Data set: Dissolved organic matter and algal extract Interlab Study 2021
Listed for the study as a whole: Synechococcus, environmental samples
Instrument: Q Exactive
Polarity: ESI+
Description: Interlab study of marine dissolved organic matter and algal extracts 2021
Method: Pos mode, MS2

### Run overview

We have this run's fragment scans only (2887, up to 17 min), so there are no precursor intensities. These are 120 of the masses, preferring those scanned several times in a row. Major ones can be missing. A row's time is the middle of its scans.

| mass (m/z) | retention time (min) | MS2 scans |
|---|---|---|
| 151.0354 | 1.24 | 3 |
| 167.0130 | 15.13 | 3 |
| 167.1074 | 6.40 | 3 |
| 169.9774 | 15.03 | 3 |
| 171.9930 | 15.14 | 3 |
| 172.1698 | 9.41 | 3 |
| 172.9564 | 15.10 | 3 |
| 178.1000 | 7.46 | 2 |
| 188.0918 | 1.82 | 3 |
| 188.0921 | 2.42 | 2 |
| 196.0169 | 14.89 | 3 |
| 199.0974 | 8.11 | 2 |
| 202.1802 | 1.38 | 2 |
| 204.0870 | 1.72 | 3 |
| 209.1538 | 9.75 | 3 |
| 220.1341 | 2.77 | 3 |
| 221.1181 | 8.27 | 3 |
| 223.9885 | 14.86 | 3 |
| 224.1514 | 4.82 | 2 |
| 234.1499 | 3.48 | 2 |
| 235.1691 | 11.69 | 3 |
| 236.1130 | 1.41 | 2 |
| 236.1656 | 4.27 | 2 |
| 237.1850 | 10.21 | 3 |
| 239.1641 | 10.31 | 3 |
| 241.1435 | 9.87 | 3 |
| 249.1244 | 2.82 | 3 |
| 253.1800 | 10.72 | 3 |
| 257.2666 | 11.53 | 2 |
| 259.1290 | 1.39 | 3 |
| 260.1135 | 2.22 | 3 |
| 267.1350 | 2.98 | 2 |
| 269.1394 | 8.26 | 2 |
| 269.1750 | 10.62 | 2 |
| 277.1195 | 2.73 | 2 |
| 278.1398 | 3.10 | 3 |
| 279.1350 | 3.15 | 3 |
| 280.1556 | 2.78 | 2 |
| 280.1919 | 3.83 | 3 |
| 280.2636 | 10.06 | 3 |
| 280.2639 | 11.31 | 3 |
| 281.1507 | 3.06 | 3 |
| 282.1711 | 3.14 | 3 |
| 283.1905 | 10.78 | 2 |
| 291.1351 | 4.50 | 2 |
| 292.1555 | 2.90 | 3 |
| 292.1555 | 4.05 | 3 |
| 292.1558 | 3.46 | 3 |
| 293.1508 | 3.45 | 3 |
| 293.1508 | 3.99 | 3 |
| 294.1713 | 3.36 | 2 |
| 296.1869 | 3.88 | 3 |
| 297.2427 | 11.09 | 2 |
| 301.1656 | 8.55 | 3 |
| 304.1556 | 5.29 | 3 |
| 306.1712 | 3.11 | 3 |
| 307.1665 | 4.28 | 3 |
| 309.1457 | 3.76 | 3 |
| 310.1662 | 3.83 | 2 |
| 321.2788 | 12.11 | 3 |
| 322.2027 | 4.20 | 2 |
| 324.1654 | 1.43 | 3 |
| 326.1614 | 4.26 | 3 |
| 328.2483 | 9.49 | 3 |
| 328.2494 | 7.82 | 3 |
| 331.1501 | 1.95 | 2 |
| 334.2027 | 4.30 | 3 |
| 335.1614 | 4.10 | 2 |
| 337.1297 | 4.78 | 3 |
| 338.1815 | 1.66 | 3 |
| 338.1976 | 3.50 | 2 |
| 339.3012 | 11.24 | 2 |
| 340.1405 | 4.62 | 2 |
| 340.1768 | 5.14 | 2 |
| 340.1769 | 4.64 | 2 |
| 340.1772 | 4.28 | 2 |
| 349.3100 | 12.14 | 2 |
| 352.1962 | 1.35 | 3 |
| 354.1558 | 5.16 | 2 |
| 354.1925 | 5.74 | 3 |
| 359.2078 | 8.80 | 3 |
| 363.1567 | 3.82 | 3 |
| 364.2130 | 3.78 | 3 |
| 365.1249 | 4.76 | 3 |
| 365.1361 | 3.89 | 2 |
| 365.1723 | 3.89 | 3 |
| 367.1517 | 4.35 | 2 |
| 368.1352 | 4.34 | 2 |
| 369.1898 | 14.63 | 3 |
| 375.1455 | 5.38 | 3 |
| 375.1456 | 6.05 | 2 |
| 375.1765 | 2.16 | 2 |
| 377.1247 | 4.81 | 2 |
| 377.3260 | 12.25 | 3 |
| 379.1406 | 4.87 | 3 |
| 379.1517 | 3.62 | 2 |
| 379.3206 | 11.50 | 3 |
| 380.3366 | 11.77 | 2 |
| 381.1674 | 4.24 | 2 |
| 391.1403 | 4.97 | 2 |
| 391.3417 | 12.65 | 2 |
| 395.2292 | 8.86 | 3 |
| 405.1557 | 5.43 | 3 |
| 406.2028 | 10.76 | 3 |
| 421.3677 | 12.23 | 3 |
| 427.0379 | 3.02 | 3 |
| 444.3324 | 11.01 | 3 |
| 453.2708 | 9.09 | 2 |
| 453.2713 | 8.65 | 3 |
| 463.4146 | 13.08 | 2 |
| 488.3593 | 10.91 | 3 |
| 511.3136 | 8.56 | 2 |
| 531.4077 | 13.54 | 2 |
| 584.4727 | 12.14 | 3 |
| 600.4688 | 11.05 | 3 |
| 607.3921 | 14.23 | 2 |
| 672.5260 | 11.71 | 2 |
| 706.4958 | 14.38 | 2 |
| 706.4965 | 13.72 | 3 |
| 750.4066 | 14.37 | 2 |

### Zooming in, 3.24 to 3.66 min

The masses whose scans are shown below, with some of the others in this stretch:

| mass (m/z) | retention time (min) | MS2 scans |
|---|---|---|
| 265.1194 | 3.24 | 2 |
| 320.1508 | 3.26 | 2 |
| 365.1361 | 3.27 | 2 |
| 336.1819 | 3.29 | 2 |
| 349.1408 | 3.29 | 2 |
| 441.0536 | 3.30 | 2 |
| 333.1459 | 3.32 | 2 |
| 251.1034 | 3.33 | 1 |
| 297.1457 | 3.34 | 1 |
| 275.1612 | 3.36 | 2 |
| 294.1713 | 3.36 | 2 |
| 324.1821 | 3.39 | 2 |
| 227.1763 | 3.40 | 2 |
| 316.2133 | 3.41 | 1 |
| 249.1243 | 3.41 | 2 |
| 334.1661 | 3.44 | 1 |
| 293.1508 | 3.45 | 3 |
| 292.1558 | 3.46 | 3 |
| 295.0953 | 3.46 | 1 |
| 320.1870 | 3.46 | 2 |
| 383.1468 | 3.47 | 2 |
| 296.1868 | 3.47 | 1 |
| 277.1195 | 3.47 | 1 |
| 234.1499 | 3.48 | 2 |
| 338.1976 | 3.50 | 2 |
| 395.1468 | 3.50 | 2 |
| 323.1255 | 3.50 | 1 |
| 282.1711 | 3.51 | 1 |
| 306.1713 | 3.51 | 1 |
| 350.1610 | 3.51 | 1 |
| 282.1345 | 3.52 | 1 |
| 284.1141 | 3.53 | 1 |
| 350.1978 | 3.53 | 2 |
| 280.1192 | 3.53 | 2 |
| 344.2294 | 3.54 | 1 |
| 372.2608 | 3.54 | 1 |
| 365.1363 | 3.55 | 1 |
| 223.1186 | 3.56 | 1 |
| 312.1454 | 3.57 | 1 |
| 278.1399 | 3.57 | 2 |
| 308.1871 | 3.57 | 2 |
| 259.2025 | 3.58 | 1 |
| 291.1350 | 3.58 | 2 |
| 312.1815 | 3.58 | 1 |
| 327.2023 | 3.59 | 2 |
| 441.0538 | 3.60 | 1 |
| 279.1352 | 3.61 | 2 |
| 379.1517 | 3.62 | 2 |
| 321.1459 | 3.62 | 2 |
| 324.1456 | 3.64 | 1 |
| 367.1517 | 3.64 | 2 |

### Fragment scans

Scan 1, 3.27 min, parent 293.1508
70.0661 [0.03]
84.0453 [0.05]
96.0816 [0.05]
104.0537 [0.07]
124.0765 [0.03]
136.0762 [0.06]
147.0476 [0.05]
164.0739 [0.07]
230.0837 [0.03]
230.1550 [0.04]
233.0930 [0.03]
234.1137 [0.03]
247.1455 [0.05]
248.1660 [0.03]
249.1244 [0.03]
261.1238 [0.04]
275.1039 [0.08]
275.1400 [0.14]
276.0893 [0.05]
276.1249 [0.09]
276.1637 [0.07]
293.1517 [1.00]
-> Tentative composition C15H21N2O4+. Estimated probability 0.59.
Peak formulas, by exact mass:
  70.0661: C4H8N+
  84.0453: C4H6NO+
  96.0816: C6H10N+
  124.0765: C7H10NO+
  136.0762: C8H10NO+
  230.0837: C13H12NO3+
  233.0930: C12H13N2O3+ (loss of C3H8O)
  234.1137: C13H16NO3+ (loss of C2H5NO)
  247.1455: C14H19N2O2+ (loss of CH2O2)
  249.1244: C13H17N2O3+ (loss of C2H4O)
  261.1238: C14H17N2O3+ (loss of CH4O)
  275.1400: C15H19N2O3+ (loss of H2O)
  276.1249: C15H18NO4+ (loss of NH3)
  293.1517: C15H21N2O4+ precursor

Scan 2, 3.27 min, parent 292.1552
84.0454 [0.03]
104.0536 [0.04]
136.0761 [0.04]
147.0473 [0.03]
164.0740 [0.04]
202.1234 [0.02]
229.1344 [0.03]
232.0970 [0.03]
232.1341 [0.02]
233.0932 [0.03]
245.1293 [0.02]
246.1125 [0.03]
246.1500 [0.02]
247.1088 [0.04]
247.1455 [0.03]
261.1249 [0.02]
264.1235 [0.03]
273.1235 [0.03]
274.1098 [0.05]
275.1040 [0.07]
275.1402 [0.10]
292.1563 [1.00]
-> C16H22NO4+; most likely C16H21NO4 as [M+H]+. No structure assigned. A better scan would help confirm this. Estimated probability 0.75.
Peak formulas, by exact mass:
  84.0454: C4H6NO+
  136.0761: C8H10NO+
  202.1234: C13H16NO+ (loss of C3H6O3)
  232.0970: C13H14NO3+ (loss of C3H8O)
  232.1341: C14H18NO2+ (loss of C2H4O2)
  246.1125: C14H16NO3+ (loss of C2H6O)
  246.1500: C15H20NO2+ (loss of CH2O2)
  264.1235: C14H18NO4+ (loss of C2H4)
  292.1563: C16H22NO4+ precursor
Ranked candidates for C16H21NO4 [M+H]+:
  30% 4-cyano-4-(3,4-dimethoxyphenyl)-5-methylhexanoic acid, COc1ccc(C(C#N)(CCC(=O)O)C(C)C)cc1OC
  4% CCN(CC)c1ccc2c(c1)OC(=O)C(CC(=O)O)C2C
  3% CC1(C(=O)O)CCC(C(=O)Nc2ccccc2O)C1(C)C
  63% not listed

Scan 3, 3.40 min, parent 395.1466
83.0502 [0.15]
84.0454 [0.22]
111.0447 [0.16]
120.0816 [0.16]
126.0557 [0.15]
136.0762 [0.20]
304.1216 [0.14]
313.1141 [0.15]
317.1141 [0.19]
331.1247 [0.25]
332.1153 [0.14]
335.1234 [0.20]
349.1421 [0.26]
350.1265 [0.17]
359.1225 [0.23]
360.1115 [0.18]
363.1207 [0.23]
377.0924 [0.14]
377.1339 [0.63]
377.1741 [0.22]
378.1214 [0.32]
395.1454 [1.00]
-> Tentative composition C18H23N2O8+. Estimated probability 0.67.
Peak formulas, by exact mass:
  83.0502: C5H7O+
  84.0454: C4H6NO+
  111.0447: C6H7O2+
  120.0816: C8H10N+
  126.0557: C6H8NO2+
  136.0762: C8H10NO+
  304.1216: C16H18NO5+ (loss of C2H5NO3)
  317.1141: C16H17N2O5+ (loss of C2H6O3)
  332.1153: C17H18NO6+ (loss of CH5NO2)
  335.1234: C16H19N2O6+ (loss of C2H4O2)
  349.1421: C17H21N2O6+ (loss of CH2O2)
  350.1265: C17H20NO7+ (loss of CH3NO)
  359.1225: C18H19N2O6+ (loss of 2 H2O)
  360.1115: C18H18NO7+ (loss of H2O + NH3)
  363.1207: C17H19N2O7+ (loss of CH4O)
  377.1339: C18H21N2O7+ (loss of H2O)
  378.1214: C18H20NO8+ (loss of NH3)
  395.1454: C18H23N2O8+ precursor

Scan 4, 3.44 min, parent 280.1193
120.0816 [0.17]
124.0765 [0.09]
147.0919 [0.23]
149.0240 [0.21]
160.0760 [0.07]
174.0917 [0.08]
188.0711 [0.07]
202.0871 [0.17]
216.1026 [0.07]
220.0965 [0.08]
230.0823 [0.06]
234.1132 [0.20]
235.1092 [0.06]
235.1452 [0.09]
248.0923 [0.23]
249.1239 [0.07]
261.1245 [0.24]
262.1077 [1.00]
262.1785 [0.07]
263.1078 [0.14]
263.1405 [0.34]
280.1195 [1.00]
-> C14H18NO5+; most likely C14H17NO5 as [M+H]+. No structure assigned. Estimated probability 0.91.
Peak formulas, by exact mass:
  120.0816: C8H10N+
  124.0765: C7H10NO+
  149.0240: C8H5O3+
  160.0760: C10H10NO+
  174.0917: C11H12NO+
  188.0711: C11H10NO2+ (loss of C3H8O3)
  202.0871: C12H12NO2+ (loss of C2H6O3)
  216.1026: C13H14NO2+ (loss of CH2O2 + H2O)
  220.0965: C12H14NO3+ (loss of C2H4O2)
  230.0823: C13H12NO3+
  234.1132: C13H16NO3+ (loss of CH2O2)
  248.0923: C13H14NO4+ (loss of CH4O)
  262.1077: C14H16NO4+ (loss of H2O)
  280.1195: C14H18NO5+ precursor

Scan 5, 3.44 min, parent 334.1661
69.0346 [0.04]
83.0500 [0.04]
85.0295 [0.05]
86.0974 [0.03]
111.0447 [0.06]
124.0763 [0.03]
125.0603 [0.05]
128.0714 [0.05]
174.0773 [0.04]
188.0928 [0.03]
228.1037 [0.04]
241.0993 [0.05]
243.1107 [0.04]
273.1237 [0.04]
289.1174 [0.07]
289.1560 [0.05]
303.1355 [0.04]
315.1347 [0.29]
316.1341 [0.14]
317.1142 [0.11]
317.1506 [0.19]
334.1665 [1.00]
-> Tentative composition C16H25NNaO5+. This ion alone may not settle the call.

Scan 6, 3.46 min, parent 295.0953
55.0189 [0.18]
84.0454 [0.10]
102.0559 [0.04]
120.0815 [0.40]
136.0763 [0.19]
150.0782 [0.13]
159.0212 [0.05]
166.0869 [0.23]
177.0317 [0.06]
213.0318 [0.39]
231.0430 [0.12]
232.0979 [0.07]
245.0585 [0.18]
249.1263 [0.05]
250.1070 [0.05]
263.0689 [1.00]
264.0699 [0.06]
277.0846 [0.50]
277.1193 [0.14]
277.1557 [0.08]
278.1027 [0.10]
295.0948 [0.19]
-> Neutral losses: H2O to 277.0846, CH4O to 263.0689. Fragments with one fitting formula: 84.0454 C4H6NO+, 55.0189 C3H3O+. Formula candidates: C13H15N2O6+, score 0.40.

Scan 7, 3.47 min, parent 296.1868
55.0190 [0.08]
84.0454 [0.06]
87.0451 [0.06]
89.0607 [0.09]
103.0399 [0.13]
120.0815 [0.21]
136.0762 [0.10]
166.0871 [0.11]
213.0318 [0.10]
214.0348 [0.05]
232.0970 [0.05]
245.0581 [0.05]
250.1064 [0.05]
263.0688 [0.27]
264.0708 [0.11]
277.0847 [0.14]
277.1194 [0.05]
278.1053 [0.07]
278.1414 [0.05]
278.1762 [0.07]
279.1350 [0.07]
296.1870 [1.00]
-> C16H26NO4+; most likely C16H25NO4 as [M+H]+. No structure assigned. A better scan would help confirm this. Estimated probability 0.80.
Peak formulas, by exact mass:
  55.0190: C3H3O+
  84.0454: C4H6NO+
  87.0451: C4H7O2+
  103.0399: C4H7O3+
  120.0815: C8H10N+
  136.0762: C8H10NO+
  166.0871: C9H12NO2+
  278.1762: C16H24NO3+ (loss of H2O)
  296.1870: C16H26NO4+ precursor

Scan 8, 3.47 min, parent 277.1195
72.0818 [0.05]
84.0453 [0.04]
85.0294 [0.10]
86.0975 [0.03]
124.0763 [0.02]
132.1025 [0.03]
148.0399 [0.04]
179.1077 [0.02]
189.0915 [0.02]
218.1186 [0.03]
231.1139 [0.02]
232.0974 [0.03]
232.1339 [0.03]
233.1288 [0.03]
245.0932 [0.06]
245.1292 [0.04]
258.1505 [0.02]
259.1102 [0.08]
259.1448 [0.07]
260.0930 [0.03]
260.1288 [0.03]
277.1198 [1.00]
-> Composition C14H17N2O4+; not identified further. Estimated probability 1.00.
Peak formulas, by exact mass:
  72.0818: C4H10N+
  84.0453: C4H6NO+
  85.0294: C4H5O2+
  86.0975: C5H12N+
  124.0763: C7H10NO+
  148.0399: C8H6NO2+
  179.1077: C11H15O2+ (loss of C3H2N2O2)
  189.0915: C12H13O2+ (loss of C2H4N2O2)
  218.1186: C13H16NO2+ (loss of CHNO2)
  231.1139: C13H15N2O2+ (loss of CH2O2)
  232.0974: C13H14NO3+ (loss of CH3NO)
  233.1288: C13H17N2O2+ (loss of CO2)
  245.0932: C13H13N2O3+ (loss of CH4O)
  259.1102: C14H15N2O3+ (loss of H2O)
  260.0930: C14H14NO4+ (loss of NH3)
  277.1198: C14H17N2O4+ precursor

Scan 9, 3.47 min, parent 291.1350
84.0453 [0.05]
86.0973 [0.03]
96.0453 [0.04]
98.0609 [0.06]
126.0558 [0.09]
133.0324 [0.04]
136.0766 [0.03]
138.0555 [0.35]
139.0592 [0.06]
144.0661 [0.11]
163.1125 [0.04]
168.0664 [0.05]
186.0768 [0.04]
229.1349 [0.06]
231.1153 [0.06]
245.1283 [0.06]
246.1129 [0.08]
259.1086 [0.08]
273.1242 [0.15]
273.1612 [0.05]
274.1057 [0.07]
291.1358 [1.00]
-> Composition C15H19N2O4+; not identified further. Estimated probability 0.99.
Peak formulas, by exact mass:
  84.0453: C4H6NO+
  86.0973: C5H12N+
  96.0453: C5H6NO+
  98.0609: C5H8NO+
  126.0558: C6H8NO2+
  136.0766: C8H10NO+
  138.0555: C7H8NO2+
  144.0661: C6H10NO3+
  163.1125: C11H15O+
  168.0664: C8H10NO3+
  186.0768: C8H12NO4+
  229.1349: C14H17N2O+ (loss of CH2O3)
  231.1153: C13H15N2O2+ (loss of C2H4O2)
  245.1283: C14H17N2O2+ (loss of CH2O2)
  246.1129: C14H16NO3+ (loss of CH3NO)
  259.1086: C14H15N2O3+ (loss of CH4O)
  273.1242: C15H17N2O3+ (loss of H2O)
  274.1057: C15H16NO4+ (loss of NH3)
  291.1358: C15H19N2O4+ precursor

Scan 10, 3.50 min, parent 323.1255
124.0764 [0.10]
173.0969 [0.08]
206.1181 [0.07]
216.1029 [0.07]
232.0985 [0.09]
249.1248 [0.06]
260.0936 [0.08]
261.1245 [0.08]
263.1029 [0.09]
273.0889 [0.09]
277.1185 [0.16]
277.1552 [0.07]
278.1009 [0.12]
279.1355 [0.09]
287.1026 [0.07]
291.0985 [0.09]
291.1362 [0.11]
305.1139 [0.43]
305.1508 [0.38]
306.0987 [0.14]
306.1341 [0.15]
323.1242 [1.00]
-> Composition C15H19N2O6+; not identified further. Estimated probability 0.99.
Peak formulas, by exact mass:
  124.0764: C7H10NO+
  173.0969: C12H13O+
  206.1181: C12H16NO2+
  216.1029: C13H14NO2+
  232.0985: C13H14NO3+ (loss of C2H5NO3)
  249.1248: C13H17N2O3+ (loss of C2H2O3)
  260.0936: C14H14NO4+ (loss of CH5NO2)
  261.1245: C14H17N2O3+ (loss of CH2O3)
  263.1029: C13H15N2O4+ (loss of C2H4O2)
  273.0889: C14H13N2O4+
  277.1185: C14H17N2O4+ (loss of CH2O2)
  278.1009: C14H16NO5+ (loss of CH3NO)
  279.1355: C14H19N2O4+ (loss of CO2)
  287.1026: C15H15N2O4+ (loss of 2 H2O)
  291.0985: C14H15N2O5+ (loss of CH4O)
  305.1139: C15H17N2O5+ (loss of H2O)
  306.0987: C15H16NO6+ (loss of NH3)
  323.1242: C15H19N2O6+ precursor

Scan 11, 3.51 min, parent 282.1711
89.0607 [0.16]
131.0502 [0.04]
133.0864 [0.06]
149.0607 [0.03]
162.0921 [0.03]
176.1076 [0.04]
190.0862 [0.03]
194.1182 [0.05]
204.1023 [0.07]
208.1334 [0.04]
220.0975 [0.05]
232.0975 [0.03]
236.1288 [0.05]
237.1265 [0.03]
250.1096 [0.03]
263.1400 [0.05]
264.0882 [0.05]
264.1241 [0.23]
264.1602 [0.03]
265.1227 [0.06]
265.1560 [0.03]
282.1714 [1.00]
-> C15H24NO4+; most likely C15H23NO4 as [M+H]+. No structure assigned. Estimated probability 0.77.
Peak formulas, by exact mass:
  131.0502: C9H7O+
  149.0607: C9H9O2+
  162.0921: C10H12NO+
  176.1076: C11H14NO+
  194.1182: C11H16NO2+ (loss of C4H8O2)
  204.1023: C12H14NO2+
  208.1334: C12H18NO2+ (loss of C3H6O2)
  220.0975: C12H14NO3+
  236.1288: C13H18NO3+ (loss of C2H6O)
  264.1602: C15H22NO3+ (loss of H2O)
  282.1714: C15H24NO4+ precursor

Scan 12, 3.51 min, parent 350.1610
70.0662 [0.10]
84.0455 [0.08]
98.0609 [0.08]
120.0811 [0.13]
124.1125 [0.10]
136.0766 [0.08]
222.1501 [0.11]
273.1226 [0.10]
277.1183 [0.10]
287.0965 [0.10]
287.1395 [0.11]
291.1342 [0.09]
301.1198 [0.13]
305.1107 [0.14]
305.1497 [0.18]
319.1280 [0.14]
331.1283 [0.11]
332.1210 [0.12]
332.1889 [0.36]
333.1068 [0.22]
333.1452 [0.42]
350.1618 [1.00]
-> Tentative composition C18H24NO6+. This spectrum alone may not be enough to confirm it.

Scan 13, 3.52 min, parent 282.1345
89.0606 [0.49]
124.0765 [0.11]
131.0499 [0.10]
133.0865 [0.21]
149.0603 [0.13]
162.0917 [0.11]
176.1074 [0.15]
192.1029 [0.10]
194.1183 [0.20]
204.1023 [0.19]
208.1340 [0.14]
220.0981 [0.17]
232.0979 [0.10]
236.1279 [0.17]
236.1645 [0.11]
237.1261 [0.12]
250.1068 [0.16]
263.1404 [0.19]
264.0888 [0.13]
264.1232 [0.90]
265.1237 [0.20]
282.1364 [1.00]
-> C14H20NO5+; most likely C14H19NO5 as [M+H]+. No structure assigned. Estimated probability 0.94.
Peak formulas, by exact mass:
  89.0606: C4H9O2+
  124.0765: C7H10NO+
  131.0499: C9H7O+
  149.0603: C9H9O2+
  162.0917: C10H12NO+
  176.1074: C11H14NO+
  192.1029: C11H14NO2+ (loss of C3H6O3)
  194.1183: C11H16NO2+ (loss of C3H4O3)
  204.1023: C12H14NO2+ (loss of C2H6O3)
  208.1340: C12H18NO2+ (loss of C2H2O3)
  220.0981: C12H14NO3+ (loss of C2H6O2)
  232.0979: C13H14NO3+
  236.1279: C13H18NO3+ (loss of CH2O2)
  250.1068: C13H16NO4+ (loss of CH4O)
  264.1232: C14H18NO4+ (loss of H2O)
  282.1364: C14H20NO5+ precursor

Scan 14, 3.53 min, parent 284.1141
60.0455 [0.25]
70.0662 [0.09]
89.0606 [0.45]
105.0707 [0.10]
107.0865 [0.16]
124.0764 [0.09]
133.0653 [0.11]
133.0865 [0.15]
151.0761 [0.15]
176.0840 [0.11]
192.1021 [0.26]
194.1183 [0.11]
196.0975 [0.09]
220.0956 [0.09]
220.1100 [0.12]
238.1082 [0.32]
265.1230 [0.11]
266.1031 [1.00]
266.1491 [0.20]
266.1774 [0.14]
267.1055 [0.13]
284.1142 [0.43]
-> Formula only (level 4): C13H17NO6, [M+H]+.
Peak formulas, by exact mass:
  60.0455: C2H6NO+
  70.0662: C4H8N+
  89.0606: C4H9O2+
  105.0707: C8H9+
  107.0865: C8H11+
  124.0764: C7H10NO+
  133.0653: C9H9O+
  151.0761: C9H11O2+
  192.1021: C11H14NO2+ (loss of C2H4O4)
  194.1183: C11H16NO2+ (loss of C2H2O4)
  196.0975: C10H14NO3+ (loss of C3H4O3)
  238.1082: C12H16NO4+ (loss of CH2O2)
  266.1031: C13H16NO5+ (loss of H2O)
  284.1142: C13H18NO6+ precursor

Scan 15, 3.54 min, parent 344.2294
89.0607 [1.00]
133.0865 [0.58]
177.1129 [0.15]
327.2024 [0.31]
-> heptaethylene glycol, OCCOCCOCCOCCOCCOCCOCCO; C14H30O8, [M+NH4]+. No standard was run. Estimated probability 0.96. Class: Organooxygen compounds.
Peak formulas, by exact mass:
  89.0607: C4H9O2+
  177.1129: C8H17O4+
  327.2024: C14H31O8+ (loss of NH3)
Ranked candidates for C14H30O8 [M+NH4]+:
  96% heptaethylene glycol, OCCOCCOCCOCCOCCOCCOCCO
  4% not listed

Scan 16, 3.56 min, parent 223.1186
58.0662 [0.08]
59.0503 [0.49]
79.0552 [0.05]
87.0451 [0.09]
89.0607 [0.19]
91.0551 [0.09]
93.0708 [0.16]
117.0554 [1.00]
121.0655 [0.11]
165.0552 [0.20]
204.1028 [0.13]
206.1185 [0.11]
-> C9H19O6+; most likely C9H18O6 as [M+H]+. No structure assigned. Estimated probability 0.99.
Peak formulas, by exact mass:
  59.0503: C3H7O+
  79.0552: C6H7+
  87.0451: C4H7O2+
  89.0607: C4H9O2+
  91.0551: C7H7+
  93.0708: C7H9+
  117.0554: C5H9O3+
  121.0655: C8H9O+

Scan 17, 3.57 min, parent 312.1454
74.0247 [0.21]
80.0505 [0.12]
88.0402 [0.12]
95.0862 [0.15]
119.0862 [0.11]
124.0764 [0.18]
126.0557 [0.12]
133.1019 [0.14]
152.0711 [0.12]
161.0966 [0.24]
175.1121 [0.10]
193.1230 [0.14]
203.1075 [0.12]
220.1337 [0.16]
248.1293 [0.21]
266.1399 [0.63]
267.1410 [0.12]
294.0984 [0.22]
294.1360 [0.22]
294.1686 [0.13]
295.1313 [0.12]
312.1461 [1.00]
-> C15H22NO6+; most likely C15H21NO6 as [M+H]+. No structure assigned. Estimated probability 0.97.
Peak formulas, by exact mass:
  74.0247: C2H4NO2+
  80.0505: C5H6N+
  88.0402: C3H6NO2+
  95.0862: C7H11+
  119.0862: C9H11+
  124.0764: C7H10NO+
  126.0557: C6H8NO2+
  152.0711: C8H10NO2+
  161.0966: C11H13O+
  175.1121: C12H15O+
  193.1230: C12H17O2+
  203.1075: C13H15O2+
  220.1337: C13H18NO2+ (loss of C2H4O4)
  248.1293: C14H18NO3+ (loss of CH2O2 + H2O)
  266.1399: C14H20NO4+ (loss of CH2O2)
  294.1360: C15H20NO5+ (loss of H2O)
  312.1461: C15H22NO6+ precursor
Ranked candidates for C15H21NO6 [M+H]+:
  11% Domoic acid, CC(=CC=CC(C)C(=O)O)C1CNC(C(=O)O)C1CC(=O)O
  89% not listed

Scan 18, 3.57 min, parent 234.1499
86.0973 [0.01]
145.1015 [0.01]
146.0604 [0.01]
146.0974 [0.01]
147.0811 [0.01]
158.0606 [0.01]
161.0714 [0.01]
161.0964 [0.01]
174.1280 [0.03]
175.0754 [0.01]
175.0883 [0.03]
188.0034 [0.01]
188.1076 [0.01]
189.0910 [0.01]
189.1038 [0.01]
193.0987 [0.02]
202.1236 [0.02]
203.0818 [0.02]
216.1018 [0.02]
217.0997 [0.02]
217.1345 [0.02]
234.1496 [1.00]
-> Composition C14H20NO2+; not identified further. Estimated probability 0.99.
Peak formulas, by exact mass:
  86.0973: C5H12N+
  145.1015: C11H13+ (loss of C3H7NO2)
  146.0604: C9H8NO+ (loss of C5H12O)
  146.0974: C10H12N+ (loss of C4H8O2)
  147.0811: C10H11O+ (loss of C4H9NO)
  161.0964: C11H13O+ (loss of C3H7NO)
  174.1280: C12H16N+ (loss of C2H4O2)
  175.0754: C11H11O2+ (loss of C3H9N)
  188.1076: C12H14NO+ (loss of C2H6O)
  189.0910: C12H13O2+ (loss of C2H7N)
  202.1236: C13H16NO+ (loss of CH4O)
  234.1496: C14H20NO2+ precursor

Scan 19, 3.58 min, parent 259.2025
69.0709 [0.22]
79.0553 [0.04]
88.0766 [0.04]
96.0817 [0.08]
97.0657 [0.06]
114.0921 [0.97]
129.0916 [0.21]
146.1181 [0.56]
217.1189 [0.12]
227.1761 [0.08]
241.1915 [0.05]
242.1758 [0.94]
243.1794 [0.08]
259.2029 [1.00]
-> C13H27N2O3+; most likely C13H26N2O3 as [M+H]+. No structure assigned. Estimated probability 0.97.
Peak formulas, by exact mass:
  69.0709: C5H9+
  79.0553: C6H7+
  88.0766: C4H10NO+
  96.0817: C6H10N+
  97.0657: C6H9O+
  114.0921: C6H12NO+
  129.0916: C7H13O2+
  146.1181: C7H16NO2+
  227.1761: C12H23N2O2+ (loss of CH4O)
  241.1915: C13H25N2O2+ (loss of H2O)
  242.1758: C13H24NO3+ (loss of NH3)
  259.2029: C13H27N2O3+ precursor
Ranked candidates for C13H26N2O3 [M+H]+:
  14% methyl 6-(6-aminohexanoylamino)hexanoate, COC(=O)CCCCCNC(=O)CCCCCN (in silico)
  86% not listed

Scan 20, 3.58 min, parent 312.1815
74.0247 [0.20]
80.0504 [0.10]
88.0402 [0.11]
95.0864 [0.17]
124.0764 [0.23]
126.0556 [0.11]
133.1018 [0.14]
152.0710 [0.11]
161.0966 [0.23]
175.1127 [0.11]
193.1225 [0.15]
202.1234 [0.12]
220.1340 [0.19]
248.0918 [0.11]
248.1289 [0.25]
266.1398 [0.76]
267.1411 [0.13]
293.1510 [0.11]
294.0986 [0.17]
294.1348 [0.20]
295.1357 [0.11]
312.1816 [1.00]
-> Composition C16H26NO5+; not identified further. Estimated probability 0.99.
Peak formulas, by exact mass:
  74.0247: C2H4NO2+
  80.0504: C5H6N+
  88.0402: C3H6NO2+
  95.0864: C7H11+
  124.0764: C7H10NO+
  126.0556: C6H8NO2+
  152.0710: C8H10NO2+
  161.0966: C11H13O+
  175.1127: C12H15O+
  193.1225: C12H17O2+
  202.1234: C13H16NO+
  220.1340: C13H18NO2+ (loss of C3H8O3)
  248.1289: C14H18NO3+
  266.1398: C14H20NO4+ (loss of C2H6O)
  312.1816: C16H26NO5+ precursor

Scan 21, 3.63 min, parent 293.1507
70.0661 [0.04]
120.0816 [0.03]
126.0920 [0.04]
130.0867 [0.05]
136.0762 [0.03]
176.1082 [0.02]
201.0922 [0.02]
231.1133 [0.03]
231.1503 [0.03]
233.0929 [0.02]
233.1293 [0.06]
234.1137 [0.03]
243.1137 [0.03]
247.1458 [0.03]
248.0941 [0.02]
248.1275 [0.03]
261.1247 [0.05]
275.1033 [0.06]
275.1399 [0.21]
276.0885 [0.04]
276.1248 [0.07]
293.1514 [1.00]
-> Composition C15H21N2O4+; not identified further. Estimated probability 1.00.
Peak formulas, by exact mass:
  70.0661: C4H8N+
  120.0816: C8H10N+
  126.0920: C7H12NO+
  130.0867: C6H12NO2+
  136.0762: C8H10NO+
  176.1082: C11H14NO+
  201.0922: C13H13O2+ (loss of C2H8N2O2)
  231.1133: C13H15N2O2+ (loss of C2H6O2)
  231.1503: C14H19N2O+ (loss of CH2O3)
  233.0929: C12H13N2O3+ (loss of C3H8O)
  233.1293: C13H17N2O2+ (loss of C2H4O2)
  234.1137: C13H16NO3+ (loss of C2H5NO)
  243.1137: C14H15N2O2+
  247.1458: C14H19N2O2+ (loss of CH2O2)
  248.0941: C13H14NO4+ (loss of C2H7N)
  248.1275: C14H18NO3+ (loss of CH3NO)
  261.1247: C14H17N2O3+ (loss of CH4O)
  275.1399: C15H19N2O3+ (loss of H2O)
  276.1248: C15H18NO4+ (loss of NH3)
  293.1514: C15H21N2O4+ precursor

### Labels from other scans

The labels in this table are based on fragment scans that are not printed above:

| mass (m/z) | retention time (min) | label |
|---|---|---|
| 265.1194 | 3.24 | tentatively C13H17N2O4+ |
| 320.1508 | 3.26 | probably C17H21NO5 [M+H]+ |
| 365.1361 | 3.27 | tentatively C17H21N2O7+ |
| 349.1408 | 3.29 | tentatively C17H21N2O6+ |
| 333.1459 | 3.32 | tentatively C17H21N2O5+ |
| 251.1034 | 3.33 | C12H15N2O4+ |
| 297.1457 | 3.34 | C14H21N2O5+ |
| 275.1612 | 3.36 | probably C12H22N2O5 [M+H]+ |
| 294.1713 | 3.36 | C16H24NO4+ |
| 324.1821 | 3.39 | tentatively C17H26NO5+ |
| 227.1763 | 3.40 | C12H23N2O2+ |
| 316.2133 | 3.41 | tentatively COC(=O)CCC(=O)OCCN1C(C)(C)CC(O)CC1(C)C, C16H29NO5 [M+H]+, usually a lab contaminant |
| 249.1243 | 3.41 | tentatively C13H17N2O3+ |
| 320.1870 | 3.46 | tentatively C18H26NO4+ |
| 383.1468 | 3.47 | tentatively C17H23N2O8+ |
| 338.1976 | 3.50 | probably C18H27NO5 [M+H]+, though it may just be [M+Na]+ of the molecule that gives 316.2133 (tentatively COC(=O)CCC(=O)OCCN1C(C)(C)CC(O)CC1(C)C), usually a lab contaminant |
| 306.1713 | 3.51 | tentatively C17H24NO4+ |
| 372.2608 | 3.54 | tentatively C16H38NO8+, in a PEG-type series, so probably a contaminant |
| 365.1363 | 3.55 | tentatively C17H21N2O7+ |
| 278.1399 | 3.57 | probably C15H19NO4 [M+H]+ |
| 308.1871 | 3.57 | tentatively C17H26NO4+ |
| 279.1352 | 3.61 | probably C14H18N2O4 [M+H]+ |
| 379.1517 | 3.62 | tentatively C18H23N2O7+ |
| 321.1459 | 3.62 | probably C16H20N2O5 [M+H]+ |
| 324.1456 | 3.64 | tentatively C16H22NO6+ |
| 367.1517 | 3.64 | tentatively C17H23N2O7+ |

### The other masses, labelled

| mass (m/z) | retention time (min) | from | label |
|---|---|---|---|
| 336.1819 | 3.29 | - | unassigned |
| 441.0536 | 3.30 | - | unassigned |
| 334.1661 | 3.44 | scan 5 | tentatively C16H25NNaO5+ |
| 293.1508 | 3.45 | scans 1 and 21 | tentatively C15H21N2O4+ |
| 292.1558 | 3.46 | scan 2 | probably C16H21NO4 [M+H]+ |
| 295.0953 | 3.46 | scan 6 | unassigned |
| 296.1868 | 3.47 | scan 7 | probably C16H25NO4 [M+H]+ |
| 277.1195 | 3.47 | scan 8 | C14H17N2O4+ |
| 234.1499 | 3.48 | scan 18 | C14H20NO2+ |
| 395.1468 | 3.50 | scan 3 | tentatively C18H23N2O8+ |
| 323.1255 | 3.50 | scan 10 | C15H19N2O6+ |
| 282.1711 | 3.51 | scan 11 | probably C15H23NO4 [M+H]+ |
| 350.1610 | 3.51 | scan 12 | tentatively C18H24NO6+ |
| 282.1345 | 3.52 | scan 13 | probably C14H19NO5 [M+H]+ |
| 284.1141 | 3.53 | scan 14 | probably C13H17NO6 [M+H]+ |
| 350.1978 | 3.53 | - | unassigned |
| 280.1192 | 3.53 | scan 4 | probably C14H17NO5 [M+H]+ |
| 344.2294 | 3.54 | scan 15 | heptaethylene glycol, C14H30O8 [M+NH4]+, usually a lab contaminant |
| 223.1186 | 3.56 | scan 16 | probably C9H18O6 [M+H]+ |
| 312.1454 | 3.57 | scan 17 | probably C15H21NO6 [M+H]+ |
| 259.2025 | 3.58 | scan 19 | probably C13H26N2O3 [M+H]+ |
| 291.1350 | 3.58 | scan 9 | C15H19N2O4+ |
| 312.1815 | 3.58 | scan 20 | C16H26NO5+ |
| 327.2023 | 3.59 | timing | probably [M+H]+ of the molecule that gives 344.2294 (heptaethylene glycol), usually a lab contaminant |
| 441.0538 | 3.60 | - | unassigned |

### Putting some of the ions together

- At 3.54 min, 2 masses probably come from one molecule, heptaethylene glycol (C14H30O8), usually a lab contaminant: 344.2294 [M+NH4]+ and 327.2023 [M+H]+.